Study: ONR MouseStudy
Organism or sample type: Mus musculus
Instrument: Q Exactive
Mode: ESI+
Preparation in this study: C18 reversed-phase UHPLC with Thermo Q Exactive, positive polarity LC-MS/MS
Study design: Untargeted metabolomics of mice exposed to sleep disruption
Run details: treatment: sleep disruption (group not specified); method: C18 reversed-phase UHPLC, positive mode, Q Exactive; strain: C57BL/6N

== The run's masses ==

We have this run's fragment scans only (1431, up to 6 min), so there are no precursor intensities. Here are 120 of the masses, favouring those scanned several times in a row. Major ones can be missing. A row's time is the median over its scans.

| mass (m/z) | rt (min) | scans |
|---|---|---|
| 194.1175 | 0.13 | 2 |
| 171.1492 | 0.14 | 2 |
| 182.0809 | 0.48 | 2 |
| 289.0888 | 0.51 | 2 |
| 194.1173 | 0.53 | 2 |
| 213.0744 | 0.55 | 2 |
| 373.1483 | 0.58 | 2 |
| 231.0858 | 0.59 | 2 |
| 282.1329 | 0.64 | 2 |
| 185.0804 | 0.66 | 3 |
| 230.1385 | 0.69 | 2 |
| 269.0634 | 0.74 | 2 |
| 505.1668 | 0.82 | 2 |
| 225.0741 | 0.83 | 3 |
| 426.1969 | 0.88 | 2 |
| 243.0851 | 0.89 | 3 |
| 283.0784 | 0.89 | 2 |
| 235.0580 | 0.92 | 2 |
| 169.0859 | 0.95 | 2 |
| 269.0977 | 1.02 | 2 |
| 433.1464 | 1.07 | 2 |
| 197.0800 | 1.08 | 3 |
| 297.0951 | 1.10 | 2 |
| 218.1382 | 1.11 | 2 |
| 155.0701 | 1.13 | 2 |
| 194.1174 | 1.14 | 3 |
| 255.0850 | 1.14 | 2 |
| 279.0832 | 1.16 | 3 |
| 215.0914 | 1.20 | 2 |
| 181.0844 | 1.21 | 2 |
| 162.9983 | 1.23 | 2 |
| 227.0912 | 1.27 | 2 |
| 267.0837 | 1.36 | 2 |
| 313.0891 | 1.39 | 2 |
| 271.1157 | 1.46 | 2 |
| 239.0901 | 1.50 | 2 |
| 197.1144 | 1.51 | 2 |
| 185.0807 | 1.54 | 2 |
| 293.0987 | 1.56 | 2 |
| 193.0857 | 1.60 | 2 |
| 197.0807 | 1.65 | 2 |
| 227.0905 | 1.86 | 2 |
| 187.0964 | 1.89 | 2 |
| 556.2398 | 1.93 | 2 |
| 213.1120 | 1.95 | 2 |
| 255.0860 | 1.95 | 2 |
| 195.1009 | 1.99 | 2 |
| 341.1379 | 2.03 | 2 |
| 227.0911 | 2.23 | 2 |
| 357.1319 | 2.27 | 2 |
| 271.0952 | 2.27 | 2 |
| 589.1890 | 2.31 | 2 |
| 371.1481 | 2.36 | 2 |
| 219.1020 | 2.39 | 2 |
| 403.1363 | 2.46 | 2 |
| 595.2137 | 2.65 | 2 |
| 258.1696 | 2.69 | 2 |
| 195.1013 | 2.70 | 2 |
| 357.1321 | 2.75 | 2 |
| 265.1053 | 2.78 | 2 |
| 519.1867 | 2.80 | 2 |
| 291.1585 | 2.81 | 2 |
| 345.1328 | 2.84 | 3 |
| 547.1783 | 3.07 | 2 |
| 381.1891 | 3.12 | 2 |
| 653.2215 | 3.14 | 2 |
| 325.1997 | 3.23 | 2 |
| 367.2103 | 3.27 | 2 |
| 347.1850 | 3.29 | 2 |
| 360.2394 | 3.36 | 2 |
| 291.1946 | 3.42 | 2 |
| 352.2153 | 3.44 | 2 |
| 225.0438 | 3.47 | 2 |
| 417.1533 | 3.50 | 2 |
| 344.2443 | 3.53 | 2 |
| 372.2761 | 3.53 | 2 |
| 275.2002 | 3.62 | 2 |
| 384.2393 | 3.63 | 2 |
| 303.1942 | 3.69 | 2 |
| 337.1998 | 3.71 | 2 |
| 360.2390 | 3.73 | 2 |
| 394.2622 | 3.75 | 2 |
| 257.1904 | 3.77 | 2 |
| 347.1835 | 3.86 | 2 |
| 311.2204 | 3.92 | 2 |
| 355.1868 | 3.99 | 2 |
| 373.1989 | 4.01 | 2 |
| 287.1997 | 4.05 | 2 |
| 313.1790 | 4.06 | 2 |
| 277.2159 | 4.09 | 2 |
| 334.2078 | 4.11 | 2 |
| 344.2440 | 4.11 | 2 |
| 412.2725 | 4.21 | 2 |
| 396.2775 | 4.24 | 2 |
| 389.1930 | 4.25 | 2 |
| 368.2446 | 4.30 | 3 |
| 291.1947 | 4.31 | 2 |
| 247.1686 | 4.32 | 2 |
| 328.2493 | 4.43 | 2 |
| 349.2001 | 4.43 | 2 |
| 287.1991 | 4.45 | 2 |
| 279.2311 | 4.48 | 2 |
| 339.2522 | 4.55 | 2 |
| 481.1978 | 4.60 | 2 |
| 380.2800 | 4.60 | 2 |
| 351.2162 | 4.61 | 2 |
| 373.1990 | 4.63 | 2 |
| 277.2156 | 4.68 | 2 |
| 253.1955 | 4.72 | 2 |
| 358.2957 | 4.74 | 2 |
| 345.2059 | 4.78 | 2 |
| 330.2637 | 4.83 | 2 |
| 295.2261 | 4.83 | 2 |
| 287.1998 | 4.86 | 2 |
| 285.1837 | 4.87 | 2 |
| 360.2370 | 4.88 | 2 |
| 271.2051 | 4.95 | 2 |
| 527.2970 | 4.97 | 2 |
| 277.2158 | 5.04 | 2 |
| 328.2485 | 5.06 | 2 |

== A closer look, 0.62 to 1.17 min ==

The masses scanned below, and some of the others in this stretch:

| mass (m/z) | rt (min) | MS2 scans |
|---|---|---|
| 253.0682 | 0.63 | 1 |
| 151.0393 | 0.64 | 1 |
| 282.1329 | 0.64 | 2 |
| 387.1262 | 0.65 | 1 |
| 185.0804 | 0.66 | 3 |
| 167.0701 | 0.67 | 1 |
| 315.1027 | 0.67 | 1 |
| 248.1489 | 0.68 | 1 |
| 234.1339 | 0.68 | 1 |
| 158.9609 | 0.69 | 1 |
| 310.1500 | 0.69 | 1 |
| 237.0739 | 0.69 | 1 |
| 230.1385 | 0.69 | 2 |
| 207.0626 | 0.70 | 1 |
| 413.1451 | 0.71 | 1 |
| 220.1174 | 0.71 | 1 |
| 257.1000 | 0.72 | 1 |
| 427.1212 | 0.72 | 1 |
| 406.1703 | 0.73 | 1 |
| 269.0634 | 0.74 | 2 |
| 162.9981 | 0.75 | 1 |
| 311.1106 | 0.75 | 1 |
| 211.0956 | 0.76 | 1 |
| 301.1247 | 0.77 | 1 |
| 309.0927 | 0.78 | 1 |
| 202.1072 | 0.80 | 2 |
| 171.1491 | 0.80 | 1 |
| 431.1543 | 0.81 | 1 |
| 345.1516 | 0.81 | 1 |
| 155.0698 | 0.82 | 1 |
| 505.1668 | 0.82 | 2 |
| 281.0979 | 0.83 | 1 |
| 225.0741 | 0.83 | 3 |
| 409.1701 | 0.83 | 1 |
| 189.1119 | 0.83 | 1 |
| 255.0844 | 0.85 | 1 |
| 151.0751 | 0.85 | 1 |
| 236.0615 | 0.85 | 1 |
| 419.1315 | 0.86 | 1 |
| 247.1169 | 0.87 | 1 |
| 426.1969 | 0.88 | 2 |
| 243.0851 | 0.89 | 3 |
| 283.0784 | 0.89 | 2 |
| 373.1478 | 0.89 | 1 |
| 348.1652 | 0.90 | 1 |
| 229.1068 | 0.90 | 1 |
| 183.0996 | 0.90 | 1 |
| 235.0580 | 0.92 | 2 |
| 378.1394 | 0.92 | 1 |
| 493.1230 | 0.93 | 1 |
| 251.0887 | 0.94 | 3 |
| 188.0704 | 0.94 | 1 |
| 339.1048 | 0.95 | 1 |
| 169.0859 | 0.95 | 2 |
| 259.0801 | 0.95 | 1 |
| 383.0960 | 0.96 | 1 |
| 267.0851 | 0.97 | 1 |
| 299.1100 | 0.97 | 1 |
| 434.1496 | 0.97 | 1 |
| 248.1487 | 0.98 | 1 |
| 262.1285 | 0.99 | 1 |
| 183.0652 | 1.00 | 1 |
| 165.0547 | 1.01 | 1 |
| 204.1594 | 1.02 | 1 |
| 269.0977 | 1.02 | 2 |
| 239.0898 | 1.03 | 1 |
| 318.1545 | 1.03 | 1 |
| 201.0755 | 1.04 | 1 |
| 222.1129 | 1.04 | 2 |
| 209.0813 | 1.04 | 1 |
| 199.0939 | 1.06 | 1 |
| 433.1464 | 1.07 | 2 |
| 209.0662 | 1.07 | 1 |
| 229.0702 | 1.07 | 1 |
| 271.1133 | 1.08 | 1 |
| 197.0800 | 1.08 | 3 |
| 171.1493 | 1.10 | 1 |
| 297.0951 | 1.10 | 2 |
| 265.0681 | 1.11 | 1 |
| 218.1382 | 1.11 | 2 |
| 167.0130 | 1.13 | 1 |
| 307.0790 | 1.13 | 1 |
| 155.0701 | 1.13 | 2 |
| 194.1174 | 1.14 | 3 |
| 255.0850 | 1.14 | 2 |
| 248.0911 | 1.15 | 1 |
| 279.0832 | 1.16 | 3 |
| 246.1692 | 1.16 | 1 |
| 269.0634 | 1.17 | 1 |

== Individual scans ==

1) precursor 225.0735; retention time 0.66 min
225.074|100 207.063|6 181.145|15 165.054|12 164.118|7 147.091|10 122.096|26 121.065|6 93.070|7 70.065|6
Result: Precursor loses H2O to 207.063. By mass alone: 93.070 C7H9+, 70.065 C4H8N+. Formula: undetermined. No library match.

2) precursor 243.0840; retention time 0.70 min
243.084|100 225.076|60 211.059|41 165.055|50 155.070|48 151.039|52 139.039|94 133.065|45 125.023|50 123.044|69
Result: Precursor loses CH4O to 211.059. Formula: undetermined. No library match.

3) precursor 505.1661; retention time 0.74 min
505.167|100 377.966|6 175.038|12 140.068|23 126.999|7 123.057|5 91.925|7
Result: Ion formula probably C23H30NaO11+. Another ion of the same compound would help confirm this.

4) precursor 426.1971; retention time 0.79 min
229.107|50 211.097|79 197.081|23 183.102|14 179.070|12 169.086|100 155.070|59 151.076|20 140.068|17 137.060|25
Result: C17H32NO11+; most likely C17H28O11 as [M+NH4]+. No structure assigned.
Peaks: 229.107: C11H17O5+ (loss of C6H15NO6); 211.097: C11H15O4+; 197.081: C10H13O4+; 183.102: C10H15O3+; 179.070: C10H11O3+; 169.086: C9H13O3+; 155.070: C8H11O3+; 151.076: C9H11O2+; 137.060: C8H9O2+

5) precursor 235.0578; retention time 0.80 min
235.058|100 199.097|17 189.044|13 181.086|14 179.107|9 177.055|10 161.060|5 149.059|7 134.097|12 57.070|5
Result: Ion formula probably C10H12NaO5+. Another ion of the same compound would help confirm this.

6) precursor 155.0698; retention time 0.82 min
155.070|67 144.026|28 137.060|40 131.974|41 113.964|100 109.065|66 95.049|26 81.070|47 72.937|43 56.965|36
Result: C8H11O3+; most likely C8H10O3 as [M+H]+. No structure assigned.

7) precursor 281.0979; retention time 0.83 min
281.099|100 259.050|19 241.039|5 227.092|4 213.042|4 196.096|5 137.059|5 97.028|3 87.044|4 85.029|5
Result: By mass alone: 87.044 C4H7O2+, 85.029 C4H5O2+. Formula: undetermined. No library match.

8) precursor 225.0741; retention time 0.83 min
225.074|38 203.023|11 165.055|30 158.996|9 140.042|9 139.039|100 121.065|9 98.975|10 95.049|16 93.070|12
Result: Ion formula probably C9H14NaO5+. Another ion of the same compound would help confirm this.
Peaks: 225.074: precursor; 165.055: C9H9O3+; 139.039: C7H7O3+; 121.065: C8H9O+; 95.049: C6H7O+ (loss of C3H7NaO4); 93.070: C7H9+ (loss of C2H5NaO5)

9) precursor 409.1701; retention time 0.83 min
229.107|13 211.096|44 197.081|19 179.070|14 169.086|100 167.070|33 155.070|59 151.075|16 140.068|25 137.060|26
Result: Comes out with scan 4, and the two masses fit one molecule, C17H28O11, as [M+NH4]+ there and [M+H]+ here. So this ion is probably C17H29O11+.
Peaks: 229.107: C11H17O5+ (loss of C6H12O6); 211.096: C11H15O4+ (loss of C6H14O7); 197.081: C10H13O4+; 179.070: C10H11O3+; 169.086: C9H13O3+; 167.070: C9H11O3+; 155.070: C8H11O3+; 151.075: C9H11O2+; 137.060: C8H9O2+

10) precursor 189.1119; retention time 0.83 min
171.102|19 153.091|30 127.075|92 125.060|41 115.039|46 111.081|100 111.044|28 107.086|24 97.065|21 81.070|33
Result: The ion is C9H17O4+.
Peaks: 171.102: C9H15O3+ (loss of H2O); 153.091: C9H13O2+ (loss of 2 H2O); 127.075: C7H11O2+ (loss of C2H6O2); 125.060: C7H9O2+; 115.039: C5H7O3+ (loss of C4H10O); 111.081: C7H11O+ (loss of C2H6O3); 111.044: C6H7O2+; 107.086: C8H11+; 97.065: C6H9O+ (loss of C3H8O3); 81.070: C6H9+ (loss of C3H8O4)

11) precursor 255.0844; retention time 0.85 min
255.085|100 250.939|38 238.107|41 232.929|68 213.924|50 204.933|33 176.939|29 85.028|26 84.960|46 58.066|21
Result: By mass alone: 85.028 C4H5O2+, 58.066 C3H8N+. Formula: undetermined. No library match.

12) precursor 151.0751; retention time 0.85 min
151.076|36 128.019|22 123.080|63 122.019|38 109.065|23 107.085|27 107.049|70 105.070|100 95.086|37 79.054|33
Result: The ion is C9H11O2+.
Peaks: 151.076: precursor; 123.080: C8H11O+ (loss of CO); 109.065: C7H9O+ (loss of C2H2O); 107.085: C8H11+ (loss of CO2); 107.049: C7H7O+ (loss of C2H4O); 105.070: C8H9+ (loss of CH2O2); 95.086: C7H11+ (loss of C2O2); 79.054: C6H7+ (loss of C3H4O2)

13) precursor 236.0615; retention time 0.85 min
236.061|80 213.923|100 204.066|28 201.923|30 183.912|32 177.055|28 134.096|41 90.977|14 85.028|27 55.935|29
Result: Formula: undetermined. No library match.

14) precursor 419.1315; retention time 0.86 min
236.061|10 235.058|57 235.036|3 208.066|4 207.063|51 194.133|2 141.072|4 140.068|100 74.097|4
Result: Formula candidates: C20H18F3N4O3+ 0.10. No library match.

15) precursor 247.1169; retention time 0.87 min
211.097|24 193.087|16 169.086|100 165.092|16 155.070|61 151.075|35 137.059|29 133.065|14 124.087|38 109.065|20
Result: C11H19O6+; most likely C11H18O6 as [M+H]+. No structure assigned.
Peaks: 211.097: C11H15O4+ (loss of 2 H2O); 193.087: C11H13O3+ (loss of 3 H2O); 169.086: C9H13O3+ (loss of C2H6O3); 165.092: C10H13O2+; 155.070: C8H11O3+ (loss of C3H8O3); 151.075: C9H11O2+; 137.059: C8H9O2+; 133.065: C9H9O+; 109.065: C7H9O+ (loss of C4H10O5)

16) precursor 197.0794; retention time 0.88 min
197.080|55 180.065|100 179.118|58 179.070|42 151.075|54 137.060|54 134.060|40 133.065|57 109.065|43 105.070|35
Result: The ion is C10H13O4+. A better scan would help confirm this.
Peaks: 197.080: precursor; 179.070: C10H11O3+ (loss of H2O); 151.075: C9H11O2+ (loss of CH2O2); 137.060: C8H9O2+ (loss of C2H4O2); 133.065: C9H9O+ (loss of CH2O2 + H2O); 109.065: C7H9O+ (loss of C3H4O3); 105.070: C8H9+ (loss of C2H4O4)

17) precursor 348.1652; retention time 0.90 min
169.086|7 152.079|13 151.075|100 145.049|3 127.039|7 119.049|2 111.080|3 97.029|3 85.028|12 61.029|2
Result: [M+NH4]+ of C15H22O8; probably COc1cc(CCO)ccc1OC1OC(CO)C(O)C(O)C1O or a near isomer. Class: Organooxygen compounds.
Peaks: 169.086: C9H13O3+ (loss of C6H13NO5); 151.075: C9H11O2+ (loss of C6H15NO6); 127.039: C6H7O3+; 85.028: C4H5O2+
Chance of each structure for C15H22O8 [M+NH4]+: COc1cc(CCO)ccc1OC1OC(CO)C(O)C(O)C1O: 12%; COc1cc(CCOC2OC(CO)C(O)C(O)C2O)ccc1O: 8%; COc1ccc(CCO)cc1OC1OC(CO)C(O)C(O)C1O (in silico): 3%; not listed: 77%

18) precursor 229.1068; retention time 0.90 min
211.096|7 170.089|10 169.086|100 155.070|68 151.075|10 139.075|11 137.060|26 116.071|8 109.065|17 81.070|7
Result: Appears at about the same time as scan 15, and together they fit one molecule, C11H18O6, as [M+H]+ there and [M+H-H2O]+ here. So this ion is probably C11H17O5+.
Peaks: 211.096: C11H15O4+ (loss of H2O); 169.086: C9H13O3+ (loss of C2H4O2); 155.070: C8H11O3+ (loss of C3H6O2); 151.075: C9H11O2+ (loss of C2H6O3); 139.075: C8H11O2+ (loss of C3H6O3); 137.060: C8H9O2+ (loss of C3H8O3); 109.065: C7H9O+ (loss of C4H8O4); 81.070: C6H9+ (loss of C5H8O5)

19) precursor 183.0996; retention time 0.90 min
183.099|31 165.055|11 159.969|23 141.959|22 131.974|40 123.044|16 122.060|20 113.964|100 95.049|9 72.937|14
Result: Ion formula probably C6H11N6O+. The call may need more than this one scan. Much of the strong signal is not assigned to this ion.

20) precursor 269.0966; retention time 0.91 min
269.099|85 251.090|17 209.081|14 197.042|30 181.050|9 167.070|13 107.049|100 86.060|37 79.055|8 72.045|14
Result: By mass alone: 86.060 C4H8NO+, 79.055 C6H7+, 72.045 C3H6NO+. Formula: undetermined. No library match.

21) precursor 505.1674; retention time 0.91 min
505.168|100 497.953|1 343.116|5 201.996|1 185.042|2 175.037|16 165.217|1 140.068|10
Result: C23H30NaO11+; most likely C23H30O11 as [M+Na]+. No structure assigned.
Peaks: 505.168: precursor; 343.116: C17H20NaO6+ (loss of C6H10O5); 185.042: C6H10NaO5+; 175.037: C8H8NaO3+
Chance of each structure for C23H30O11 [M+Na]+: COc1cc(C(CO)C(O)c2ccc(OC3OC(CO)C(O)C(O)C3O)c(OC)c2)ccc1O: 15%; not listed: 85%

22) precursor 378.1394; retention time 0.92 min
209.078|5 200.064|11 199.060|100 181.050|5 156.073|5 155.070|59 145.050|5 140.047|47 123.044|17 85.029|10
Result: Glucosyringic acid, COc1cc(C(=O)O)cc(OC)c1OC1OC(CO)C(O)C(O)C1O or a close isomer (C15H20O10, [M+NH4]+).
Peaks: 199.060: C9H11O5+ (loss of C6H13NO5); 181.050: C9H9O4+ (loss of C6H15NO6); 155.070: C8H11O3+; 145.050: C6H9O4+; 140.047: C7H8O3+•; 123.044: C7H7O2+; 85.029: C4H5O2+
Chance of each structure for C15H20O10 [M+NH4]+: Glucosyringic acid, COc1cc(C(=O)O)cc(OC)c1OC1OC(CO)C(O)C(O)C1O: 40%; Benzoic acid + 1O, 2MeO, O-Hex, COc1cc(C(=O)OC2OC(CO)C(O)C(O)C2O)cc(OC)c1O: 12%; not listed: 48%

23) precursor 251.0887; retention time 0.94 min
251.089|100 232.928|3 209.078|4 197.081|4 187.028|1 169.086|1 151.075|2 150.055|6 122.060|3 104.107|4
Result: Precursor loses C2H2O to 209.078. By mass alone: 104.107 C5H14NO+. Formula: undetermined. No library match.

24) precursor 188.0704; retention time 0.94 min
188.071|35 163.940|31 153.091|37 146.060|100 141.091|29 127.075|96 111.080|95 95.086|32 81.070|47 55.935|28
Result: Ion formula probably C11H10NO2+. Much of the strong signal is not assigned to this ion.

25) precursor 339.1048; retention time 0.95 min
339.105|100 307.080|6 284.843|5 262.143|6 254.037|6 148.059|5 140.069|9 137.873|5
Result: Ion formula probably C14H20NaO8+. Another ion of the same compound would help confirm this.

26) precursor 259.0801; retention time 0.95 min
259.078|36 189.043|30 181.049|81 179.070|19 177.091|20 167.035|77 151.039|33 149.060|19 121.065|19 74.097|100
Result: Formula: undetermined. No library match.

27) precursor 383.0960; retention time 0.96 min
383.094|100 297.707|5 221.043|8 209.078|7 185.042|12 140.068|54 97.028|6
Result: Comes out with scan 22, and together they fit one molecule, C15H20O10, as [M+NH4]+ there and [M+Na]+ here. That would make the ion C15H20NaO10+.

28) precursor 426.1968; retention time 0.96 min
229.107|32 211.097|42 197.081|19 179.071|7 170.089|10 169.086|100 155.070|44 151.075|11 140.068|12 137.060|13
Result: C17H32NO11+; most likely C17H28O11 as [M+NH4]+. No structure assigned.
Peaks: 229.107: C11H17O5+ (loss of C6H15NO6); 211.097: C11H15O4+; 197.081: C10H13O4+; 179.071: C10H11O3+; 169.086: C9H13O3+; 155.070: C8H11O3+; 151.075: C9H11O2+; 137.060: C8H9O2+

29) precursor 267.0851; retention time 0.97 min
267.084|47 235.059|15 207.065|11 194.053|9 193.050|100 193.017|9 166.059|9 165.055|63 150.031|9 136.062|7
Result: Ion formula probably C11H16NaO6+. Another ion of the same compound would help confirm this.
Peaks: 267.084: precursor; 207.065: C11H11O4+; 193.050: C10H9O4+; 165.055: C9H9O3+

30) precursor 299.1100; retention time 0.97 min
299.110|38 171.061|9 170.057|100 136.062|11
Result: Formula: undetermined. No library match.

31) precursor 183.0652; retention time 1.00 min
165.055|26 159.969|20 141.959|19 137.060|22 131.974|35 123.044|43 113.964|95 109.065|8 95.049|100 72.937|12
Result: The ion is C9H11O4+.
Peaks: 165.055: C9H9O3+ (loss of H2O); 137.060: C8H9O2+ (loss of CH2O2); 123.044: C7H7O2+ (loss of C2H4O2); 109.065: C7H9O+ (loss of C2H2O3); 95.049: C6H7O+ (loss of C3H4O3)

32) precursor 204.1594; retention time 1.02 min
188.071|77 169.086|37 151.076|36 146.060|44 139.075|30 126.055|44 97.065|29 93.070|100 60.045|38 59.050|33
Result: The ion is C10H22NO3+.
Peaks: 97.065: C6H9O+; 93.070: C7H9+; 59.050: C3H7O+ (loss of C7H15NO2)

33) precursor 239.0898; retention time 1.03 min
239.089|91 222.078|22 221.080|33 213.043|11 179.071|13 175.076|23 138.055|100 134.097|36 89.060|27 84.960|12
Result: Precursor loses H2O to 221.080. By mass alone: 89.060 C4H9O2+. Formula candidates: C6H16N4O4P+ 0.52. If right, neutral C6H15N4O4P, [M+H]+. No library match.

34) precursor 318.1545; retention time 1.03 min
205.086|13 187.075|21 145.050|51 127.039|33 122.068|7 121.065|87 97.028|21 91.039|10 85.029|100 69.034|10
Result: C14H20O7, seen as [M+NH4]+. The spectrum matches Salidroside, C(Cc1ccc(O)cc1)OC1OC(CO)C(O)C(O)C1O (MSI level 2). Could also be 2-[4-(2-hydroxyethyl)phenoxy]-6-(hydroxymethyl)oxane-3,4,5-triol (OCCc1ccc(OC2OC(CO)C(O)C(O)C2O)cc1).
Peaks: 205.086: C12H13O3+; 187.075: C12H11O2+; 145.050: C6H9O4+ (loss of C8H15NO3); 127.039: C6H7O3+ (loss of C8H17NO4); 121.065: C8H9O+ (loss of C6H15NO6); 97.028: C5H5O2+; 91.039: C3H7O3+; 85.029: C4H5O2+; 69.034: C4H5O+

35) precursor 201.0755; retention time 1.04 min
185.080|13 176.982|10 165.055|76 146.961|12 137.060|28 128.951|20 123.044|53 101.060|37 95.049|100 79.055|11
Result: C9H13O5+; most likely C9H12O5 as [M+H]+. No structure assigned.
Peaks: 165.055: C9H9O3+ (loss of 2 H2O); 137.060: C8H9O2+ (loss of CH2O2 + H2O); 123.044: C7H7O2+ (loss of C2H6O3); 101.060: C5H9O2+ (loss of C4H4O3); 95.049: C6H7O+ (loss of C3H6O4); 79.055: C6H7+ (loss of C3H6O5)

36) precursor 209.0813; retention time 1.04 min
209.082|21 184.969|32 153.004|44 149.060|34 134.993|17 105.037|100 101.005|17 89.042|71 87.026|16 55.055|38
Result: Ion formula probably C11H13O4+.

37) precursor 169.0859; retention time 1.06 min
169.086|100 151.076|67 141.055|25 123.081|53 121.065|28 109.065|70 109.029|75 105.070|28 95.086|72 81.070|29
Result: The ion is C9H13O3+.
Peaks: 169.086: precursor; 151.076: C9H11O2+ (loss of H2O); 141.055: C7H9O3+ (loss of C2H4); 123.081: C8H11O+ (loss of CH2O2); 121.065: C8H9O+ (loss of CH4O2); 109.065: C7H9O+ (loss of C2H4O2); 109.029: C6H5O2+ (loss of C3H8O); 105.070: C8H9+ (loss of CH2O2 + H2O); 95.086: C7H11+ (loss of C2H2O3); 81.070: C6H9+ (loss of C3H4O3)

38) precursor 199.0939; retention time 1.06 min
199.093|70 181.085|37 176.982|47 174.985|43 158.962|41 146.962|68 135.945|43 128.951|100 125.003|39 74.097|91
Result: Ion formula probably C8H16NaO4+. Another ion of the same compound would help confirm this. Much of the strong signal is not assigned to this ion.

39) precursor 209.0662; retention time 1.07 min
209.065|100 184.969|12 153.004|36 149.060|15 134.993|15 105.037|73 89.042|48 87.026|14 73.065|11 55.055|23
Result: Possibly a dimer of the ion at 105.037. Precursor loses C4H8 to 153.004. Formula candidates: C8H17O2S2+ 0.55. If right, neutral C8H16O2S2, [M+H]+. Assuming C8H17O2S2+: assigned product ions: 153.004 C4H9O2S2+, 134.993 C4H7OS2+, 105.037 C4H9OS+, 89.042 C4H9S+, 87.026 C4H7S+, 73.065 C4H9O+, 55.055 C4H7+. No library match.

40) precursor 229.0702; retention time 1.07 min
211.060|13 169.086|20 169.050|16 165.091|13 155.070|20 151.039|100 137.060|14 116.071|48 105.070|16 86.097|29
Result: Precursor loses H2O to 211.060, C2H4O2 to 169.050, C2H2O3 to 155.070. By mass alone: 155.070 C8H11O3+, 105.070 C8H9+. Formula: undetermined. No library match.

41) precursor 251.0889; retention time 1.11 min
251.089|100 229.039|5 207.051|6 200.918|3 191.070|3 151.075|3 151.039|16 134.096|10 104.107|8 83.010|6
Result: Ion formula probably C11H16NaO5+. Another ion of the same compound would help confirm this.

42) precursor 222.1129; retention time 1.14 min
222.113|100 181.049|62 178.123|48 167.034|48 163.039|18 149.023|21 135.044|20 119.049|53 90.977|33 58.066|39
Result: Ion formula probably C12H16NO3+.
Peaks: 222.113: precursor; 178.123: C11H16NO+ (loss of CO2); 163.039: C9H7O3+ (loss of C3H9N); 149.023: C8H5O3+ (loss of C4H11N); 135.044: C8H7O2+ (loss of C4H9NO); 119.049: C8H7O+ (loss of C4H9NO2); 58.066: C3H8N+ (loss of C9H8O3)

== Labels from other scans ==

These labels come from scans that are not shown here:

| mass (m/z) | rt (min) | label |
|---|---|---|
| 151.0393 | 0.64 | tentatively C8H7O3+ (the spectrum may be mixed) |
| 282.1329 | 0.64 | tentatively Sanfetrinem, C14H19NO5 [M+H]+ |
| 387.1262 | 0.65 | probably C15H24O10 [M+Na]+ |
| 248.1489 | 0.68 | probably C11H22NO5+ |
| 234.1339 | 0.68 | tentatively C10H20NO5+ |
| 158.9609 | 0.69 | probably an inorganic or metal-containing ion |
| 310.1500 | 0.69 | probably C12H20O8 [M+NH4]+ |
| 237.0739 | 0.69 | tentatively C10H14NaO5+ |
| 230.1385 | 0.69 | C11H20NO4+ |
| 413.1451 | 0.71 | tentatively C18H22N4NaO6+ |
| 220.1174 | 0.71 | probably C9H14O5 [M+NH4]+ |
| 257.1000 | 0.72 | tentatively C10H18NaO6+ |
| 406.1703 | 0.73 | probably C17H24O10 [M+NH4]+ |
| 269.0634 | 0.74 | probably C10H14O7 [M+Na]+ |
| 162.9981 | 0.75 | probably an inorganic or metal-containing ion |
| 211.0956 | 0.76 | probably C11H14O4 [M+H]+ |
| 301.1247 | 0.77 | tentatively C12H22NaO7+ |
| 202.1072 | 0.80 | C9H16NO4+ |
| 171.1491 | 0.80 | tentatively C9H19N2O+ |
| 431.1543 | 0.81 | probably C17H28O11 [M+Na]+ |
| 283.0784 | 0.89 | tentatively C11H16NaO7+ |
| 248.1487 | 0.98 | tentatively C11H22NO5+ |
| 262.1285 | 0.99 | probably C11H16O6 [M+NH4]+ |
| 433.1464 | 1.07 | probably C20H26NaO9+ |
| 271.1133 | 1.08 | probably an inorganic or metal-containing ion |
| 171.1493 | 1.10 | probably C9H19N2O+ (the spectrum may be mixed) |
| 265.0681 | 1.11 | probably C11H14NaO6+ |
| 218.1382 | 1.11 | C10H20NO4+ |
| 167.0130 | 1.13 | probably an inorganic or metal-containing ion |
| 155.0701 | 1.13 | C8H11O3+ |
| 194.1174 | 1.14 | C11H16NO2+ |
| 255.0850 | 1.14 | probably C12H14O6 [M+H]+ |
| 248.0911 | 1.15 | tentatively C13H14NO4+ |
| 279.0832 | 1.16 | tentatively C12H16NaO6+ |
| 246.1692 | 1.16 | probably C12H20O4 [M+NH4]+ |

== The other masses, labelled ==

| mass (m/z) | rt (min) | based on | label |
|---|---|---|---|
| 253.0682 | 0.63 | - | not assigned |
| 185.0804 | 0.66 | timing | probably [M+H-H2O]+ of the molecule that gives 220.1174 (C9H14O5) |
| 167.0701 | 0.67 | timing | probably [M+H-2H2O]+ of the molecule that gives 220.1174 (C9H14O5) |
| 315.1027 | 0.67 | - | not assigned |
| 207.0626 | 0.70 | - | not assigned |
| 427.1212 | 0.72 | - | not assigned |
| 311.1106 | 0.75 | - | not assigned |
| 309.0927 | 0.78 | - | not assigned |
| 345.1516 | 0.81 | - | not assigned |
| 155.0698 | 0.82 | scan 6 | probably C8H10O3 [M+H]+ |
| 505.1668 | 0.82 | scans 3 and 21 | probably C23H30O11 [M+Na]+ |
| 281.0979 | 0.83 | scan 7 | not assigned |
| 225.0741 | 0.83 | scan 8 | tentatively C9H14NaO5+ |
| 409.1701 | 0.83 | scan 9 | probably C17H28O11 [M+H]+ |
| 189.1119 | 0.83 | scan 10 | C9H17O4+ |
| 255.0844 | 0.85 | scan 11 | not assigned |
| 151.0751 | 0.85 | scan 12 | C9H11O2+ |
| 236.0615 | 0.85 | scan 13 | not assigned |
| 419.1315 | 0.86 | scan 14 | not assigned |
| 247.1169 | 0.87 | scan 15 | probably C11H18O6 [M+H]+ |
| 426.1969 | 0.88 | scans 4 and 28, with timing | probably [M+NH4]+ of the molecule that gives 409.1701 (C17H28O11) |
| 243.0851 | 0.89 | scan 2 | not assigned |
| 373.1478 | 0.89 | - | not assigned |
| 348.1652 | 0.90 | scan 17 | likely COc1cc(CCO)ccc1OC1OC(CO)C(O)C(O)C1O or an isomer, C15H22O8 [M+NH4]+ |
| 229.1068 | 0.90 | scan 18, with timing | probably [M+H-H2O]+ of the molecule that gives 247.1169 (C11H18O6) |
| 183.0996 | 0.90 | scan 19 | tentatively C6H11N6O+ (the spectrum may be mixed) |
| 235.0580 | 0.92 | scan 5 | tentatively C10H12NaO5+ |
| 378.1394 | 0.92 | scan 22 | Glucosyringic acid or an isomer, C15H20O10 [M+NH4]+ |
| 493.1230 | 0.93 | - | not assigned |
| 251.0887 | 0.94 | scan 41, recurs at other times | tentatively C11H16NaO5+ (perhaps background, or a peak's tail) |
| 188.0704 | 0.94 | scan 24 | tentatively C11H10NO2+ (the spectrum may be mixed) |
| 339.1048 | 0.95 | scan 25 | tentatively C14H20NaO8+ |
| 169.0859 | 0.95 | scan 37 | C9H13O3+ |
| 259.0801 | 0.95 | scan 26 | not assigned |
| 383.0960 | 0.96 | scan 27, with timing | probably [M+Na]+ of the molecule that gives 378.1394 (Glucosyringic acid or an isomer) |
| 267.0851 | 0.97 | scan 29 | tentatively C11H16NaO6+ |
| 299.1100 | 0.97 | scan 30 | not assigned |
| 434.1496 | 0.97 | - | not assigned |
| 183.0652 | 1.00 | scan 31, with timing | probably [M+H-H2O]+ of the molecule that gives 201.0755 (C9H12O5) |
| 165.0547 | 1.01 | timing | probably [M+H-2H2O]+ of the molecule that gives 201.0755 (C9H12O5) |
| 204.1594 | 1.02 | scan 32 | C10H22NO3+ |
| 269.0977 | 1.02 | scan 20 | not assigned |
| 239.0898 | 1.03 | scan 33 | not assigned |
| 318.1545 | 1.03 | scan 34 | putatively Salidroside or an isomer, C14H20O7 [M+NH4]+ |
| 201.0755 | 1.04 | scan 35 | probably C9H12O5 [M+H]+ |
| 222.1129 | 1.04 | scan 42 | tentatively C12H16NO3+ |
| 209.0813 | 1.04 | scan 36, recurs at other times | tentatively C11H13O4+ (perhaps background, or a peak's tail) |
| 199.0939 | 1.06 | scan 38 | tentatively C8H16NaO4+ (the spectrum may be mixed) |
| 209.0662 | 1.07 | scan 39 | not assigned |
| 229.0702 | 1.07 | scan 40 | not assigned |
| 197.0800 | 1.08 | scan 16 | probably C10H13O4+ |
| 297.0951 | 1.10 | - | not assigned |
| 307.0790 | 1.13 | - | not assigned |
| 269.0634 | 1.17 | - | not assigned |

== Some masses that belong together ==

- At 0.71 min, 3 masses probably come from one molecule, C9H14O5: 220.1174 [M+NH4]+, 185.0804 [M+H-H2O]+ and 167.0701 [M+H-2H2O]+.
- At 0.83 min, 2 masses probably come from one molecule, C17H28O11: 409.1701 [M+H]+ and 426.1969 [M+NH4]+.
- At 0.87 min, 2 masses probably come from one molecule, C11H18O6: 247.1169 [M+H]+ and 229.1068 [M+H-H2O]+.
- At 0.92 min, 2 masses probably come from one molecule, Glucosyringic acid or an isomer (C15H20O10): 378.1394 [M+NH4]+ and 383.0960 [M+Na]+.
- At 1.04 min, 3 masses probably come from one molecule, C9H12O5: 201.0755 [M+H]+, 183.0652 [M+H-H2O]+ and 165.0547 [M+H-2H2O]+.